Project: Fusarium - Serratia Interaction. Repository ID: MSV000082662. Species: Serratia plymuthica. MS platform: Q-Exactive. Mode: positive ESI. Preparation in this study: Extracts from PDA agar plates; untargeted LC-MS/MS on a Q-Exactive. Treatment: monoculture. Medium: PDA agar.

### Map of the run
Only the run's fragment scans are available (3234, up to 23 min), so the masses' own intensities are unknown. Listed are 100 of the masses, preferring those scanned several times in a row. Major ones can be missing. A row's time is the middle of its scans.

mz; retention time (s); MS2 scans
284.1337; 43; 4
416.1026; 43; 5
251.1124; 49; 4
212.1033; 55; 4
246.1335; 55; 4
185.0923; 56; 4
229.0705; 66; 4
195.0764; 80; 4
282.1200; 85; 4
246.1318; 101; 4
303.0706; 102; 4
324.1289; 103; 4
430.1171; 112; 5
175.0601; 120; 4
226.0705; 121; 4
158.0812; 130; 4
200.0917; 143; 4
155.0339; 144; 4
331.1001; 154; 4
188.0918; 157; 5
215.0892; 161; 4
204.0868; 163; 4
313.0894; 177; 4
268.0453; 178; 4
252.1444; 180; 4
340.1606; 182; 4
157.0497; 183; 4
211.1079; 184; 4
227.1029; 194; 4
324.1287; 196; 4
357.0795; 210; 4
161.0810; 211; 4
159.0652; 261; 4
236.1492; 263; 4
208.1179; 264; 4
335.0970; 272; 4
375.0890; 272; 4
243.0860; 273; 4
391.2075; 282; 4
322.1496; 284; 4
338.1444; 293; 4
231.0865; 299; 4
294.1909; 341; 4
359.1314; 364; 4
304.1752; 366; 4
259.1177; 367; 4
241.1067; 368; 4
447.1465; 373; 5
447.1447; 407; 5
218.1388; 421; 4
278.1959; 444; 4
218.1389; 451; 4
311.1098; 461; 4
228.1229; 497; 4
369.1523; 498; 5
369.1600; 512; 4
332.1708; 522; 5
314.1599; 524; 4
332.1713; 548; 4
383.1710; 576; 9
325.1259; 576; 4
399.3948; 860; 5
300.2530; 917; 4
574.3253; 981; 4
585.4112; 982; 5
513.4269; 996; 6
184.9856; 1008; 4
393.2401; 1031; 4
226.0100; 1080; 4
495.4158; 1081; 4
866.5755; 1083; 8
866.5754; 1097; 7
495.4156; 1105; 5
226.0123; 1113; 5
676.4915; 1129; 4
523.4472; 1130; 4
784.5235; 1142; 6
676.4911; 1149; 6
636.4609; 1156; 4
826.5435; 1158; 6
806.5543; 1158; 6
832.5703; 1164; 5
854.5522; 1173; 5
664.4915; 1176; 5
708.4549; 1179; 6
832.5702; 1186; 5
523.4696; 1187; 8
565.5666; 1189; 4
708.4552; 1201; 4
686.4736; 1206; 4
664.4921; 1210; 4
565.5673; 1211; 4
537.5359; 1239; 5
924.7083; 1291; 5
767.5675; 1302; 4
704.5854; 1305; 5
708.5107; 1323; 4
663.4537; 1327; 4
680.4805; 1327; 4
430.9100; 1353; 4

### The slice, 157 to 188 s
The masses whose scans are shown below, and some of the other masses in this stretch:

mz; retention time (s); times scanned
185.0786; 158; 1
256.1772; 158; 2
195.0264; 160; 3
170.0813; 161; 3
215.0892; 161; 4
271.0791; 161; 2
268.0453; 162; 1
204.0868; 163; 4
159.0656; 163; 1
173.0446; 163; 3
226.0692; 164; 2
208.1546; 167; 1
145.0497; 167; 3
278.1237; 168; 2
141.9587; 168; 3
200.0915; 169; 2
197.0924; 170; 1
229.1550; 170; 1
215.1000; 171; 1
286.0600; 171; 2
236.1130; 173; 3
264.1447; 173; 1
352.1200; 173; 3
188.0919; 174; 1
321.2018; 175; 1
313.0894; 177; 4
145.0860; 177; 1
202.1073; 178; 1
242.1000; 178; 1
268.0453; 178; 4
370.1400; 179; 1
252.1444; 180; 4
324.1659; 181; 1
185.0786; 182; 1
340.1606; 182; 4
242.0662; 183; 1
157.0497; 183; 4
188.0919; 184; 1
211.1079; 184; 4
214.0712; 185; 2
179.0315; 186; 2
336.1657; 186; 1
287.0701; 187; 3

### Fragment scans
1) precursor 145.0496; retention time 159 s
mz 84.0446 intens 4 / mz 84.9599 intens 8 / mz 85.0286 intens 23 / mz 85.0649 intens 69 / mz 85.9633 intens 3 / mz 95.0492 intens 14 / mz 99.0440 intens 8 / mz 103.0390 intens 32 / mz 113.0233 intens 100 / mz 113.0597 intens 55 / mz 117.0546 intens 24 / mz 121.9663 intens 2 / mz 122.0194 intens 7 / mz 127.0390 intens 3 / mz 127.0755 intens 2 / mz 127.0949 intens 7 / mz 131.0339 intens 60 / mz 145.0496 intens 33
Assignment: Ion formula C6H9O4+; adduct and structure open.
Annotated peaks: 85.0286 C4H5O2+; 99.0440 C5H7O2+; 103.0390 C4H7O3+; 113.0233 C5H5O3+; 117.0546 C5H9O3+; 131.0339 C5H7O4+; 145.0496 C6H9O4+ (precursor)

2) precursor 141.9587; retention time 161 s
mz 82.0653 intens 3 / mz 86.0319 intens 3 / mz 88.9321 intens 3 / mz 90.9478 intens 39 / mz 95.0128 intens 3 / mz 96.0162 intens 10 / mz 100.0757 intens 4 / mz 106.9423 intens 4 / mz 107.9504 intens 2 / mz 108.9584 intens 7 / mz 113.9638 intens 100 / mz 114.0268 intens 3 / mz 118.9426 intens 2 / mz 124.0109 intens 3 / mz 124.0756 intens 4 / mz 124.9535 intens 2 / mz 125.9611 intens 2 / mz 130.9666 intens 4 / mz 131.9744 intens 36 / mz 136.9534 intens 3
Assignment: Reads as inorganic or metal-containing ion.

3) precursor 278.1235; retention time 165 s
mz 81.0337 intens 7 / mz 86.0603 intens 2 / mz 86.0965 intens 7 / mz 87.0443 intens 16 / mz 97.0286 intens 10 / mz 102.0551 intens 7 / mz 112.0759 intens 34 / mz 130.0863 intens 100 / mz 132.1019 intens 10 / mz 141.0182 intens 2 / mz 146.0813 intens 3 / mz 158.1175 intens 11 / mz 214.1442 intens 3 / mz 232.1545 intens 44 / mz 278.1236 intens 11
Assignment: Best ion formula, uncertain: C11H20NO7+.
Annotated peaks: 81.0337 C5H5O+; 86.0965 C5H12N+; 87.0443 C4H7O2+; 97.0286 C5H5O2+; 102.0551 C4H8NO2+; 112.0759 C6H10NO+; 130.0863 C6H12NO2+; 132.1019 C6H14NO2+; 158.1175 C8H16NO2+; 278.1236 C11H20NO7+ (precursor)

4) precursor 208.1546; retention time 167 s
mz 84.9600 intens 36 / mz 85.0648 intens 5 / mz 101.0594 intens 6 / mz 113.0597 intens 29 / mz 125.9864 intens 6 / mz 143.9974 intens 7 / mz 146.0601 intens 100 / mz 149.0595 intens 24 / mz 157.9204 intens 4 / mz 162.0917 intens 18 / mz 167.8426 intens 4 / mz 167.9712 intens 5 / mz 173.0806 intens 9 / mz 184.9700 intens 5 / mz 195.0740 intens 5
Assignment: Best ion formula, uncertain: C9H22NO4+. The call may need more than this one scan. Some main peaks are unassigned, so the spectrum may be mixed.

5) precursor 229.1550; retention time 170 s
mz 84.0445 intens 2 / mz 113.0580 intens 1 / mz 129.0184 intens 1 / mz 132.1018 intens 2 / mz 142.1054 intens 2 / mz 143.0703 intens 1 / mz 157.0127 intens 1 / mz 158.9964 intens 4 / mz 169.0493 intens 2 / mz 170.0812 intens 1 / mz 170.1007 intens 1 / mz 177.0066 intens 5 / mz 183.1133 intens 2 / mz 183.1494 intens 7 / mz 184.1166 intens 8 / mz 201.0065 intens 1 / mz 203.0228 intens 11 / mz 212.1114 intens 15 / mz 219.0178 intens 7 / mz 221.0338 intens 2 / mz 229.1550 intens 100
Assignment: Best ion formula, uncertain: C11H21N2O3+. The call may need more than this one scan.

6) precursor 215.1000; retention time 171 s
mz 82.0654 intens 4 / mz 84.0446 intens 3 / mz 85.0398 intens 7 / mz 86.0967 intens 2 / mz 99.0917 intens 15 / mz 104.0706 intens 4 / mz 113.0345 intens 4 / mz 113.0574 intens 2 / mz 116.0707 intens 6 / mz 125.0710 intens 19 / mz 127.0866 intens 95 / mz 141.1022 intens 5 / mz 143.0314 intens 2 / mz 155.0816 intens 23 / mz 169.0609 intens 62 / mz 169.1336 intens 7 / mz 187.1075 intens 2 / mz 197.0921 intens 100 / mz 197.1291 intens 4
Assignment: Best ion formula, uncertain: C9H15N2O4+.
Annotated peaks: 82.0654 C5H8N+; 85.0398 C3H5N2O+; 99.0917 C5H11N2+; 113.0345 C4H5N2O2+; 116.0707 C5H10NO2+; 125.0710 C6H9N2O+; 127.0866 C6H11N2O+; 141.1022 C7H13N2O+; 155.0816 C7H11N2O2+; 169.0609 C7H9N2O3+; 197.0921 C9H13N2O3+

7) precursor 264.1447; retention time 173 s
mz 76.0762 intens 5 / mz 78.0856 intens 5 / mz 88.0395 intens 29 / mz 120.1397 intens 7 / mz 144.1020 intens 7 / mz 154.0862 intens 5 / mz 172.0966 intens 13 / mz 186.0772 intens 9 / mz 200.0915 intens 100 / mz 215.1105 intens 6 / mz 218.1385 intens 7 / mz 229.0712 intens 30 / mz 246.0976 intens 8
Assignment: Likely formula C11H21NO6 ([M+H]+, ion C11H22NO6+).
Annotated peaks: 76.0762 C3H10NO+; 88.0395 C3H6NO2+; 144.1020 C7H14NO2+; 154.0862 C8H12NO2+; 172.0966 C8H14NO3+; 186.0772 C8H12NO4+; 200.0915 C9H14NO4+; 218.1385 C10H20NO4+

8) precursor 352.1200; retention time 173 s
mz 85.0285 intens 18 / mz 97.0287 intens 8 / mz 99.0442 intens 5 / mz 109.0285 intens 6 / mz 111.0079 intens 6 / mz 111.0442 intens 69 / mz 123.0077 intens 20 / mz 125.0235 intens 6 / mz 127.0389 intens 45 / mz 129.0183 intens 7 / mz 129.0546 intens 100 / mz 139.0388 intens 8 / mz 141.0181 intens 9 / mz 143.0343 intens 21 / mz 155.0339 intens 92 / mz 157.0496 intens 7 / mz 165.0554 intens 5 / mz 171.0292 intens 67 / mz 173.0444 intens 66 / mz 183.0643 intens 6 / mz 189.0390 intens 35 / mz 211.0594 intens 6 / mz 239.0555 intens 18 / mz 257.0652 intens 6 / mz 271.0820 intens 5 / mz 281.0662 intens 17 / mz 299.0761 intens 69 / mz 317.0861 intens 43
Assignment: By mass alone: 125.0235 C6H5O3+, 111.0442 C6H7O2+, 111.0079 C5H3O3+, 109.0285 C6H5O2+, 99.0442 C5H7O2+, 97.0287 C5H5O2+, 85.0285 C4H5O2+. No formula scored well. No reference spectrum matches.

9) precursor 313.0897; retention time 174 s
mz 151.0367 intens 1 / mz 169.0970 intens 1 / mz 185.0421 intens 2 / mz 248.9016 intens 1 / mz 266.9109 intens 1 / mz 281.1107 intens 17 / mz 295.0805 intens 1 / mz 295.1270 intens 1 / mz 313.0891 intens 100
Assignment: Likely formula C12H18O8 ([M+Na]+, ion C12H18NaO8+).

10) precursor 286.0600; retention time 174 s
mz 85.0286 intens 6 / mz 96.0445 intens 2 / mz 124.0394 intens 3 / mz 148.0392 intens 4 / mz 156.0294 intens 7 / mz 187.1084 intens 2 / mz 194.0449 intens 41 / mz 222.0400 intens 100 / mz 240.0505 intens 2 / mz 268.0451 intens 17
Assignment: By mass alone: 85.0286 C4H5O2+. Tentative formulas, best first: C11H13ClN3O4+ 0.09. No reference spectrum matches.

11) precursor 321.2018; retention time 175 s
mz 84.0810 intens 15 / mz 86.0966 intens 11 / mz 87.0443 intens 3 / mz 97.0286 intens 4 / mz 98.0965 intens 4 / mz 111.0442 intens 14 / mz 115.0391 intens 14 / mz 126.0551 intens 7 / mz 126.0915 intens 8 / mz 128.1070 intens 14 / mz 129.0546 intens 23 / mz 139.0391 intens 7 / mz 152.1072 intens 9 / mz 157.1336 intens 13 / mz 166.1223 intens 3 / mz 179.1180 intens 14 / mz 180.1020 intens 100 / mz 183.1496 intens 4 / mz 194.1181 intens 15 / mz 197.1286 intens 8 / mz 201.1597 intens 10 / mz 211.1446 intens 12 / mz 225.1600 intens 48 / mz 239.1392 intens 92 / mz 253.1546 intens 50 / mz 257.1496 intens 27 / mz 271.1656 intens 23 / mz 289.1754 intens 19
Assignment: Best ion formula, uncertain: C14H29N2O6+. The call may need more than this one scan.
Annotated peaks: 84.0810 C5H10N+; 86.0966 C5H12N+; 111.0442 C6H7O2+; 115.0391 C5H7O3+; 126.0551 C6H8NO2+; 126.0915 C7H12NO+; 128.1070 C7H14NO+; 129.0546 C6H9O3+; 139.0391 C7H7O3+; 152.1072 C9H14NO+; 157.1336 C8H17N2O+; 194.1181 C11H16NO2+; 201.1597 C10H21N2O2+; 211.1446 C11H19N2O2+; 225.1600 C12H21N2O2+; 239.1392 C12H19N2O3+; 253.1546 C13H21N2O3+; 257.1496 C12H21N2O4+; 271.1656 C13H23N2O4+; 289.1754 C13H25N2O5+

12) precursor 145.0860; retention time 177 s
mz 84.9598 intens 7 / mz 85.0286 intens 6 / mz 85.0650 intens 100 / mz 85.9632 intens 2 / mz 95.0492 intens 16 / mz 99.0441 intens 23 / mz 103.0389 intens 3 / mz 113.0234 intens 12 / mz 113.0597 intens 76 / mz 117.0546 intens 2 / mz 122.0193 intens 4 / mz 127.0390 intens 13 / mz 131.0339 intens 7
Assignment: Likely formula C7H12O3 ([M+H]+, ion C7H13O3+).
Annotated peaks: 85.0286 C4H5O2+; 85.0650 C5H9O+; 95.0492 C6H7O+; 99.0441 C5H7O2+; 113.0597 C6H9O2+

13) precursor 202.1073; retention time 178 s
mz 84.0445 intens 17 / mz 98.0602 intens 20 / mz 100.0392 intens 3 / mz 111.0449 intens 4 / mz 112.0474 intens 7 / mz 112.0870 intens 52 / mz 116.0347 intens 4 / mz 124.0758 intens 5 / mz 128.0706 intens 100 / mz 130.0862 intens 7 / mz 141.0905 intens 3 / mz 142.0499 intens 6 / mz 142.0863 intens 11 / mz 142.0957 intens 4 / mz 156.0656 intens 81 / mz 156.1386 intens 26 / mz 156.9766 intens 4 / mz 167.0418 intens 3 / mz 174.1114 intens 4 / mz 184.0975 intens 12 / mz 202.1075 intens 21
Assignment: Likely formula C9H15NO4 ([M+H]+, ion C9H16NO4+). Likely class: Carboxylic acids and derivatives.
Annotated peaks: 84.0445 C4H6NO+; 98.0602 C5H8NO+; 124.0758 C7H10NO+; 128.0706 C6H10NO2+; 130.0862 C6H12NO2+; 142.0499 C6H8NO3+; 142.0863 C7H12NO2+; 156.0656 C7H10NO3+; 184.0975 C9H14NO3+; 202.1075 C9H16NO4+ (precursor)

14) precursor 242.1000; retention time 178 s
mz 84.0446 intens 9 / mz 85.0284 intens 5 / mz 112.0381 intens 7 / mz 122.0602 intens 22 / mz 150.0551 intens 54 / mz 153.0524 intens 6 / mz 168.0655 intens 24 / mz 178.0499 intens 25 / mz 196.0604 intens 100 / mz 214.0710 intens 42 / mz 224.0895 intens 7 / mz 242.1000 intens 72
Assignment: Best ion formula, uncertain: C9H17NNaO5+.

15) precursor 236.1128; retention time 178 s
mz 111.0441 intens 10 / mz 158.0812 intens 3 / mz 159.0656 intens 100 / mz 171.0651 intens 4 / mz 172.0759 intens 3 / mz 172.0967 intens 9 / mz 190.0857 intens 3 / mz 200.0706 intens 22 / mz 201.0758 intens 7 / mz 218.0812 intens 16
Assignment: Likely triacetin, CC(=O)OCC(COC(C)=O)OC(C)=O (C9H14O6, [M+NH4]+).
Annotated peaks: 111.0441 C6H7O2+; 159.0656 C7H11O4+; 171.0651 C8H11O4+; 172.0967 C8H14NO3+
Structure candidates for C9H14O6 [M+NH4]+, most likely first: 0.75 triacetin, CC(=O)OCC(COC(C)=O)OC(C)=O; 0.04 1,1-diacetyloxypropan-2-yl acetate, CC(=O)OC(C)C(OC(C)=O)OC(C)=O; 0.21 none of these

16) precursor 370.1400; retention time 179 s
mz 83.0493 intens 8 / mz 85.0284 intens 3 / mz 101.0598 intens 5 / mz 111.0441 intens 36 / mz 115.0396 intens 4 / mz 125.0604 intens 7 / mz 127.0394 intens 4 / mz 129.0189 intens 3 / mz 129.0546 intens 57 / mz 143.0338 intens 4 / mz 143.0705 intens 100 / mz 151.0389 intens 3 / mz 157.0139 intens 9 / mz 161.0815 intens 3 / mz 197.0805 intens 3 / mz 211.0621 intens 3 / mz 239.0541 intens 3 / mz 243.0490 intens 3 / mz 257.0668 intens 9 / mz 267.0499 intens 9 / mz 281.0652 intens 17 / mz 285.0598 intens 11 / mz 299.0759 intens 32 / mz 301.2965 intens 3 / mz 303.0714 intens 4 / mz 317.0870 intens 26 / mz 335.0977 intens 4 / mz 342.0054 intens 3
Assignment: Best ion formula, uncertain: C19H20N3O5+.
Annotated peaks: 83.0493 C5H7O+; 101.0598 C5H9O2+; 111.0441 C6H7O2+; 125.0604 C7H9O2+; 129.0546 C6H9O3+; 143.0705 C7H11O3+; 157.0139 C6H5O5+

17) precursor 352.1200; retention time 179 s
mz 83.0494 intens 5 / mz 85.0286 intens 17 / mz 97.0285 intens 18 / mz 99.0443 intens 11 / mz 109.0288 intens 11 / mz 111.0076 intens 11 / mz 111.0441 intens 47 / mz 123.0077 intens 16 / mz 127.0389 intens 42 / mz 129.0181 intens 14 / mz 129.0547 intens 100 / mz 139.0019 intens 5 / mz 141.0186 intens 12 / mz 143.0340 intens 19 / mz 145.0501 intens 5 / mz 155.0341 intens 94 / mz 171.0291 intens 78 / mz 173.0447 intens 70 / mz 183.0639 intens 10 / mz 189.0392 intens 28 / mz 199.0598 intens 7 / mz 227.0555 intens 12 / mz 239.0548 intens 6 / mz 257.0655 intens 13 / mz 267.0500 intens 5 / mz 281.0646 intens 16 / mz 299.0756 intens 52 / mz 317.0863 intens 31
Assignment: By mass alone: 141.0186 C6H5O4+, 111.0441 C6H7O2+, 111.0076 C5H3O3+, 109.0288 C6H5O2+, 99.0443 C5H7O2+, 97.0285 C5H5O2+, 85.0286 C4H5O2+. Tentative formulas, best first: C11H23NNaO10+ 0.11. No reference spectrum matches.

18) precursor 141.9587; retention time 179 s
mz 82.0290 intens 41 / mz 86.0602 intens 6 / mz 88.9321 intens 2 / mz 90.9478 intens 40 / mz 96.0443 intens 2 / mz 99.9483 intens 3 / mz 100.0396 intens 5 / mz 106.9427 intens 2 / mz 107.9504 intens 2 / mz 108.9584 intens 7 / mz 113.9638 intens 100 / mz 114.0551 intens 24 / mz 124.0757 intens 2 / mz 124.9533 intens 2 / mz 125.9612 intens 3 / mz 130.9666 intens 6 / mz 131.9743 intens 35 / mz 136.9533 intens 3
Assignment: Reads as inorganic or metal-containing ion.

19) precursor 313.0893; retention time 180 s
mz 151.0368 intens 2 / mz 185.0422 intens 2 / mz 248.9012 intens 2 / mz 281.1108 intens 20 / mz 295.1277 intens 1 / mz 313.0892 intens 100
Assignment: Likely formula C12H18O8 ([M+Na]+, ion C12H18NaO8+).

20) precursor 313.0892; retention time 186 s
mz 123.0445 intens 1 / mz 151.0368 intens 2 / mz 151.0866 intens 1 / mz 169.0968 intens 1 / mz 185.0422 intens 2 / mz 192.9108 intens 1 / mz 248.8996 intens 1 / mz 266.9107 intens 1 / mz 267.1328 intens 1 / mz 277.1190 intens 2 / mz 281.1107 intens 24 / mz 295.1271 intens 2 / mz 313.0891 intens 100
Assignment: Likely formula C12H18O8 ([M+Na]+, ion C12H18NaO8+).

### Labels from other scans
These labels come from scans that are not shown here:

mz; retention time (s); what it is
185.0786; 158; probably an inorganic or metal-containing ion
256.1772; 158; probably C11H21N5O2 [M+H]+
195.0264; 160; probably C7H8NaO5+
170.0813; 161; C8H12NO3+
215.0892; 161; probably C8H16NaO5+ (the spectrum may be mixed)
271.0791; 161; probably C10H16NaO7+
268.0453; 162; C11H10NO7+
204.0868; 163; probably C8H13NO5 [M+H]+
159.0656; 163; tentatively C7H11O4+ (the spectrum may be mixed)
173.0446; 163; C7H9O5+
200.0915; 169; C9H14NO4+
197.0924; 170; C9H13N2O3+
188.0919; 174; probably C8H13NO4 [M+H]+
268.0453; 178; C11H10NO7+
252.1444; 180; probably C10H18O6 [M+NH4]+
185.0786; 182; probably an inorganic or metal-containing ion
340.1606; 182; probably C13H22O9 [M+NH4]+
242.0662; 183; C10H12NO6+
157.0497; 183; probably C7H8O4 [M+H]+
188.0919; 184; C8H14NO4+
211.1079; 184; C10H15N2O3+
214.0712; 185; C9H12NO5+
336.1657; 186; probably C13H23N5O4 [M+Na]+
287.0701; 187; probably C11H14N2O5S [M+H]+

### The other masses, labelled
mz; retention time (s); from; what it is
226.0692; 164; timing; probably [M+Na]+ of the molecule that gives 204.0868 (C8H13NO5)
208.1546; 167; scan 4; tentatively C9H22NO4+ (the spectrum may be mixed)
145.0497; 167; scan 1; C6H9O4+
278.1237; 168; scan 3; tentatively C11H20NO7+
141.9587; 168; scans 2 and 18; probably an inorganic or metal-containing ion
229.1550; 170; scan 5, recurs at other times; tentatively C11H21N2O3+ (perhaps background, or a peak's tail)
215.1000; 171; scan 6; tentatively C9H15N2O4+
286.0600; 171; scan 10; unlabelled
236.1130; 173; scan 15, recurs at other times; likely triacetin, C9H14O6 [M+NH4]+ (perhaps background, or a peak's tail)
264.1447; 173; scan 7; probably C11H21NO6 [M+H]+
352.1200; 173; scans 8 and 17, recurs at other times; unlabelled (perhaps background, or a peak's tail)
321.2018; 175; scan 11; tentatively C14H29N2O6+
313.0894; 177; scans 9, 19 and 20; probably C12H18O8 [M+Na]+
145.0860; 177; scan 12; probably C7H12O3 [M+H]+
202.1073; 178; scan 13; probably C9H15NO4 [M+H]+
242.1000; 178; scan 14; tentatively C9H17NNaO5+
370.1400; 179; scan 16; tentatively C19H20N3O5+
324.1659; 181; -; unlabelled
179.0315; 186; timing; probably [M+Na]+ of the molecule that gives 157.0497 (C7H8O4)

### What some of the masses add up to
- At 163 s, 2 masses probably come from one molecule, C8H13NO5: 204.0868 [M+H]+ and 226.0692 [M+Na]+.
- At 183 s, 2 masses probably come from one molecule, C7H8O4: 157.0497 [M+H]+ and 179.0315 [M+Na]+.